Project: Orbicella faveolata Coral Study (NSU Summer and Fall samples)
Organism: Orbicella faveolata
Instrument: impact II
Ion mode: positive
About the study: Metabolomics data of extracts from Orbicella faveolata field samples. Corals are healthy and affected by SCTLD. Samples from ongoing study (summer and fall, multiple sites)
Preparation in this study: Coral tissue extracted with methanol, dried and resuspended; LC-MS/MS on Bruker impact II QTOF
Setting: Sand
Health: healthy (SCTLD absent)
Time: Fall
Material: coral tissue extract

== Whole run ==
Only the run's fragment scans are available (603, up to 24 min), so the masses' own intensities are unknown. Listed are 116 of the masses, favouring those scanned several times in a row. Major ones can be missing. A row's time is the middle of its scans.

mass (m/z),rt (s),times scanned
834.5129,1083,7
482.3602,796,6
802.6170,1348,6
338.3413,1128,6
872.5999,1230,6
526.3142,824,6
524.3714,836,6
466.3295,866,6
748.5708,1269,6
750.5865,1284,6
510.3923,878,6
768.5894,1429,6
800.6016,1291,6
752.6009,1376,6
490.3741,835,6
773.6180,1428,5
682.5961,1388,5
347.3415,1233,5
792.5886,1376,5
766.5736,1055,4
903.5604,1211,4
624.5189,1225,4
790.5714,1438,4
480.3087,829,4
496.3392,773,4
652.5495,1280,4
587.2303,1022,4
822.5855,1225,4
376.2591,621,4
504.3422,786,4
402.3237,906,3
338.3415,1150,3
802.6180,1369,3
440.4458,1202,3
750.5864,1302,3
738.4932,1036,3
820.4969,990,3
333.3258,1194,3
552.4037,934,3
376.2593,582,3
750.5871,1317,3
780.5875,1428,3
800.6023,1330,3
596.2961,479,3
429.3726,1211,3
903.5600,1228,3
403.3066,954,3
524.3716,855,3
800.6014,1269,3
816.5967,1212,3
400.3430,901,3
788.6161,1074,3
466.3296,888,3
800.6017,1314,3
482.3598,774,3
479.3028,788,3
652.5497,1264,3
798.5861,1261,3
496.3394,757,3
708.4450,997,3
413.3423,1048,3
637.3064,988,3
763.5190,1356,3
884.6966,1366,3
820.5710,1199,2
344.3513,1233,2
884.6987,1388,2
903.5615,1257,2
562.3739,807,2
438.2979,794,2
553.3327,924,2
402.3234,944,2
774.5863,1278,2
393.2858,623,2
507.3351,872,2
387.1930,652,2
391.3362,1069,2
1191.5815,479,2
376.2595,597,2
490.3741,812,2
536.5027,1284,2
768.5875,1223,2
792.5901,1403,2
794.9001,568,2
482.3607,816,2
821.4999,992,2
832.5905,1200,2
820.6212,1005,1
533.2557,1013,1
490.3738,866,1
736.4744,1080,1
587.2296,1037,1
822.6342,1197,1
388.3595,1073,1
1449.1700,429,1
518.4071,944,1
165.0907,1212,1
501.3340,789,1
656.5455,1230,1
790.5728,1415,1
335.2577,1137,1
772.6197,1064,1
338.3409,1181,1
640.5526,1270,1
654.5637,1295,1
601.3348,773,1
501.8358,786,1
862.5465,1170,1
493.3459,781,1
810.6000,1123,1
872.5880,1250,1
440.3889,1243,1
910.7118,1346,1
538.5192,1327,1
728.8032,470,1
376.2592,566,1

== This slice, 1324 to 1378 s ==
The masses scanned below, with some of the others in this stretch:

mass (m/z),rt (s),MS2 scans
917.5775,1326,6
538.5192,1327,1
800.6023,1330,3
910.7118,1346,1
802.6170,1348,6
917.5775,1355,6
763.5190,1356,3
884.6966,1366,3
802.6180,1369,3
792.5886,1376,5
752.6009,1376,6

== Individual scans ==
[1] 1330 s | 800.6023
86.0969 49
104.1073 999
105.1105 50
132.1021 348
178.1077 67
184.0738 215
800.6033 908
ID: Best ion formula, uncertain: C48H82NO8+.
Fragment ions: 86.0969 C5H12N+; 104.1073 C5H14NO+; 132.1021 C6H14NO2+; 178.1077 C7H16NO4+; 800.6033 precursor

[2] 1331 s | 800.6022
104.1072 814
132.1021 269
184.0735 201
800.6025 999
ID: Best ion formula, uncertain: C48H82NO8+.
Fragment ions: 104.1072 C5H14NO+; 132.1021 C6H14NO2+; 800.6025 precursor

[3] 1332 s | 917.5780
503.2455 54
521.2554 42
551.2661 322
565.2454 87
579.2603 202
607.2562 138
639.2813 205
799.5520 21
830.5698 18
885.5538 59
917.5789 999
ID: Best ion formula, uncertain: C56H77N4O7+.
Candidates for C56H76N4O7 [M+H]+, with the chance of each: 0.38 C=Cc1c(C)c2cc3nc(c4c5nc(cc6[nH]c(cc1[nH]2)c(C)c6CC)C(C)=C5C(=O)OC4(OC)C(=O)OC)C(CCC(=O)OCC=C(C)CCCC(C)CCCC(C)CCCC(C)C)C3C; 0.03 C=Cc1c2[nH]c(c1C)C=C1N=C(C(=C(O)C(=O)OC)C3=NC(=CC4=NC(=C2)C(C)=C4CC)C(C)=C3C(=O)OC)C(CCC(=O)OCC=C(C)CCCC(C)CCCC(C)CCCC(C)C)C1C; 0.59 something else
Fragment ions: 551.2661 C33H35N4O4+; 565.2454 C33H33N4O5+; 579.2603 C34H35N4O5+; 607.2562 C35H35N4O6+; 639.2813 C36H39N4O7+; 885.5538 C55H73N4O6+ (loss of CH4O); 917.5789 precursor

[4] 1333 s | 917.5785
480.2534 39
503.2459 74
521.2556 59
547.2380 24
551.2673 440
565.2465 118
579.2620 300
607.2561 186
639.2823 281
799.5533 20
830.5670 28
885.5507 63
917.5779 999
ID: Best ion formula, uncertain: C56H77N4O7+.
Candidates for C56H76N4O7 [M+H]+, with the chance of each: 0.38 C=Cc1c(C)c2cc3nc(c4c5nc(cc6[nH]c(cc1[nH]2)c(C)c6CC)C(C)=C5C(=O)OC4(OC)C(=O)OC)C(CCC(=O)OCC=C(C)CCCC(C)CCCC(C)CCCC(C)C)C3C; 0.03 C=Cc1c2[nH]c(c1C)C=C1N=C(C(=C(O)C(=O)OC)C3=NC(=CC4=NC(=C2)C(C)=C4CC)C(C)=C3C(=O)OC)C(CCC(=O)OCC=C(C)CCCC(C)CCCC(C)CCCC(C)C)C1C; 0.59 something else
Fragment ions: 480.2534 C32H34NO3+; 547.2380 C33H31N4O4+; 551.2673 C33H35N4O4+; 565.2465 C33H33N4O5+; 579.2620 C34H35N4O5+; 607.2561 C35H35N4O6+; 639.2823 C36H39N4O7+; 885.5507 C55H73N4O6+ (loss of CH4O); 917.5779 precursor

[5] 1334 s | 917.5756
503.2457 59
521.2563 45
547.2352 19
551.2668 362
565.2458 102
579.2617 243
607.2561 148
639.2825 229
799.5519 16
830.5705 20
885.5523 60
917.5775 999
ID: Best ion formula, uncertain: C56H77N4O7+.
Candidates for C56H76N4O7 [M+H]+, with the chance of each: 0.38 C=Cc1c(C)c2cc3nc(c4c5nc(cc6[nH]c(cc1[nH]2)c(C)c6CC)C(C)=C5C(=O)OC4(OC)C(=O)OC)C(CCC(=O)OCC=C(C)CCCC(C)CCCC(C)CCCC(C)C)C3C; 0.03 C=Cc1c2[nH]c(c1C)C=C1N=C(C(=C(O)C(=O)OC)C3=NC(=CC4=NC(=C2)C(C)=C4CC)C(C)=C3C(=O)OC)C(CCC(=O)OCC=C(C)CCCC(C)CCCC(C)CCCC(C)C)C1C; 0.59 something else
Fragment ions: 547.2352 C33H31N4O4+; 551.2668 C33H35N4O4+; 565.2458 C33H33N4O5+; 579.2617 C34H35N4O5+; 607.2561 C35H35N4O6+; 639.2825 C36H39N4O7+; 885.5523 C55H73N4O6+ (loss of CH4O); 917.5775 precursor

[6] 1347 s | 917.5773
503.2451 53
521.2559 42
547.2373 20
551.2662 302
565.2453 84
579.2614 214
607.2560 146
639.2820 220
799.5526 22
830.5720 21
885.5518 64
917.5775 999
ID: Best ion formula, uncertain: C56H77N4O7+.
Candidates for C56H76N4O7 [M+H]+, with the chance of each: 0.24 C=Cc1c(C)c2cc3nc(c4c5nc(cc6[nH]c(cc1[nH]2)c(C)c6CC)C(C)=C5C(=O)OC4(OC)C(=O)OC)C(CCC(=O)OCC=C(C)CCCC(C)CCCC(C)CCCC(C)C)C3C; 0.04 C=Cc1c2[nH]c(c1C)C=C1N=C(C(=C(O)C(=O)OC)C3=NC(=CC4=NC(=C2)C(C)=C4CC)C(C)=C3C(=O)OC)C(CCC(=O)OCC=C(C)CCCC(C)CCCC(C)CCCC(C)C)C1C; 0.72 something else
Fragment ions: 547.2373 C33H31N4O4+; 551.2662 C33H35N4O4+; 565.2453 C33H33N4O5+; 579.2614 C34H35N4O5+; 607.2560 C35H35N4O6+; 639.2820 C36H39N4O7+; 885.5518 C55H73N4O6+ (loss of CH4O); 917.5775 precursor

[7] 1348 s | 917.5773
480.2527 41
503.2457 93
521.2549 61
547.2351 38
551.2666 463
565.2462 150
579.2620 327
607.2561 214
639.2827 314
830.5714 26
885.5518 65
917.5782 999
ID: Best ion formula, uncertain: C56H77N4O7+.
Candidates for C56H76N4O7 [M+H]+, with the chance of each: 0.38 C=Cc1c(C)c2cc3nc(c4c5nc(cc6[nH]c(cc1[nH]2)c(C)c6CC)C(C)=C5C(=O)OC4(OC)C(=O)OC)C(CCC(=O)OCC=C(C)CCCC(C)CCCC(C)CCCC(C)C)C3C; 0.03 C=Cc1c2[nH]c(c1C)C=C1N=C(C(=C(O)C(=O)OC)C3=NC(=CC4=NC(=C2)C(C)=C4CC)C(C)=C3C(=O)OC)C(CCC(=O)OCC=C(C)CCCC(C)CCCC(C)CCCC(C)C)C1C; 0.59 something else
Fragment ions: 547.2351 C33H31N4O4+; 551.2666 C33H35N4O4+; 565.2462 C33H33N4O5+; 579.2620 C34H35N4O5+; 607.2561 C35H35N4O6+; 639.2827 C36H39N4O7+; 885.5518 C55H73N4O6+ (loss of CH4O); 917.5782 precursor

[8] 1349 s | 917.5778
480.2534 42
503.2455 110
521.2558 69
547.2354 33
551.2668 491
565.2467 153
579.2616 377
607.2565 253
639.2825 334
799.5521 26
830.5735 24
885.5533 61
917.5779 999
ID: [M+H]+ of C56H76N4O7; a weak lead is C=Cc1c(C)c2cc3nc(c4c5nc(cc6[nH]c(cc1[nH]2)c(C)c6CC)C(C)=C5C(=O)OC4(OC)C(=O)OC)C(CCC(=O)OCC=C(C)CCCC(C)CCCC(C)CCCC(C)C)C3C or something close to it. A better scan would help confirm this.
Fragment ions: 480.2534 C32H34NO3+; 547.2354 C33H31N4O4+; 551.2668 C33H35N4O4+; 565.2467 C33H33N4O5+; 579.2616 C34H35N4O5+; 607.2565 C35H35N4O6+; 639.2825 C36H39N4O7+; 885.5533 C55H73N4O6+ (loss of CH4O); 917.5779 precursor

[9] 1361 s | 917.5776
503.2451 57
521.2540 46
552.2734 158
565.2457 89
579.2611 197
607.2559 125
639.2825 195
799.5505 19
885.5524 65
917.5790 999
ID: [M+H]+ of C56H76N4O7; a weak lead is C=Cc1c(C)c2cc3nc(c4c5nc(cc6[nH]c(cc1[nH]2)c(C)c6CC)C(C)=C5C(=O)OC4(OC)C(=O)OC)C(CCC(=O)OCC=C(C)CCCC(C)CCCC(C)CCCC(C)C)C3C or something close to it. A better scan would help confirm this.
Fragment ions: 565.2457 C33H33N4O5+; 579.2611 C34H35N4O5+; 607.2559 C35H35N4O6+; 639.2825 C36H39N4O7+; 885.5524 C55H73N4O6+ (loss of CH4O); 917.5790 precursor

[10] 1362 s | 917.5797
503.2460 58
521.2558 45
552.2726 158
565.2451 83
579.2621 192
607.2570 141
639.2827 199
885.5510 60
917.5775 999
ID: [M+H]+ of C56H76N4O7; a weak lead is C=Cc1c(C)c2cc3nc(c4c5nc(cc6[nH]c(cc1[nH]2)c(C)c6CC)C(C)=C5C(=O)OC4(OC)C(=O)OC)C(CCC(=O)OCC=C(C)CCCC(C)CCCC(C)CCCC(C)C)C3C or something close to it. A better scan would help confirm this.
Fragment ions: 565.2451 C33H33N4O5+; 579.2621 C34H35N4O5+; 607.2570 C35H35N4O6+; 639.2827 C36H39N4O7+; 885.5510 C55H73N4O6+ (loss of CH4O); 917.5775 precursor

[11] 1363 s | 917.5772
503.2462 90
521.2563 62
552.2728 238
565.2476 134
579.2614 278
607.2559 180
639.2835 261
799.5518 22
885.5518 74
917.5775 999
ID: [M+H]+ of C56H76N4O7; a weak lead is C=Cc1c(C)c2cc3nc(c4c5nc(cc6[nH]c(cc1[nH]2)c(C)c6CC)C(C)=C5C(=O)OC4(OC)C(=O)OC)C(CCC(=O)OCC=C(C)CCCC(C)CCCC(C)CCCC(C)C)C3C or something close to it. A better scan would help confirm this.
Fragment ions: 565.2476 C33H33N4O5+; 579.2614 C34H35N4O5+; 607.2559 C35H35N4O6+; 639.2835 C36H39N4O7+; 885.5518 C55H73N4O6+ (loss of CH4O); 917.5775 precursor

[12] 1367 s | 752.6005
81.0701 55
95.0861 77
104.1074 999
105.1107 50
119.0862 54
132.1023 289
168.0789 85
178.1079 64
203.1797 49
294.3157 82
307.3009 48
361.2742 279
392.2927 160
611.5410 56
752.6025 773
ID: Best ion formula, uncertain: C44H82NO8+.
Fragment ions: 81.0701 C6H9+; 95.0861 C7H11+; 104.1074 C5H14NO+; 119.0862 C9H11+; 132.1023 C6H14NO2+; 178.1079 C7H16NO4+; 203.1797 C15H23+; 294.3157 C20H40N+; 307.3009 C21H39O+; 361.2742 C23H37O3+; 392.2927 C24H40O4+•; 611.5410 C41H71O3+; 752.6025 precursor

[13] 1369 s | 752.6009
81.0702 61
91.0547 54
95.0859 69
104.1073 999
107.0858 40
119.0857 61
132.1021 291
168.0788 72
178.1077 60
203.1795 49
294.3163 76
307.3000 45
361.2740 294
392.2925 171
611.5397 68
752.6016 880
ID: Best ion formula, uncertain: C44H82NO8+.
Fragment ions: 81.0702 C6H9+; 91.0547 C7H7+; 95.0859 C7H11+; 104.1073 C5H14NO+; 107.0858 C8H11+; 119.0857 C9H11+; 132.1021 C6H14NO2+; 178.1077 C7H16NO4+; 203.1795 C15H23+; 294.3163 C20H40N+; 307.3000 C21H39O+; 361.2740 C23H37O3+; 392.2925 C24H40O4+•; 611.5397 C41H71O3+; 752.6016 precursor

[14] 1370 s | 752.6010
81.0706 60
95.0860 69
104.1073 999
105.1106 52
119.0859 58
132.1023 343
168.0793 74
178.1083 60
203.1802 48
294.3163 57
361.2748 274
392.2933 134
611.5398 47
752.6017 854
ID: Best ion formula, uncertain: C44H82NO8+.
Fragment ions: 81.0706 C6H9+; 95.0860 C7H11+; 104.1073 C5H14NO+; 119.0859 C9H11+; 132.1023 C6H14NO2+; 178.1083 C7H16NO4+; 203.1802 C15H23+; 294.3163 C20H40N+; 361.2748 C23H37O3+; 611.5398 C41H71O3+; 752.6017 precursor

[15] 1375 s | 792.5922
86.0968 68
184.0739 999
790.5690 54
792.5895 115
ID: Ion C46H83NO7P+, likely [M+H]+ of C46H82NO7P; structure open. Likely class: Glycerophospholipids.
Fragment ions: 86.0968 C5H12N+; 792.5895 precursor

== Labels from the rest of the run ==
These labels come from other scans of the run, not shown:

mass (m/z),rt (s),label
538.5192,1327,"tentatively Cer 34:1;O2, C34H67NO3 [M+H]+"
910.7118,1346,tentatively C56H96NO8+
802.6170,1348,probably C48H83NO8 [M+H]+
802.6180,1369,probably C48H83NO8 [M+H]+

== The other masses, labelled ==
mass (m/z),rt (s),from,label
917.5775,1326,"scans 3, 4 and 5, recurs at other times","tentatively C56H77N4O7+ (perhaps background, or a peak's tail)"
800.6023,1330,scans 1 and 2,tentatively C48H82NO8+
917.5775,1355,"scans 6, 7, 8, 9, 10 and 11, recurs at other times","tentatively C=Cc1c(C)c2cc3nc(c4c5nc(cc6[nH]c(cc1[nH]2)c(C)c6CC)C(C)=C5C(=O)OC4(OC)C(=O)OC)C(CCC(=O)OCC=C(C)CCCC(C)CCCC(C)CCCC(C)C)C3C or an isomer, C56H76N4O7 [M+H]+ (perhaps background, or a peak's tail)"
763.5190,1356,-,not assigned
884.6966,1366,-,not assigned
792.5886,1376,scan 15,probably C46H82NO7P [M+H]+
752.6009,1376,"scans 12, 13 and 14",tentatively C44H82NO8+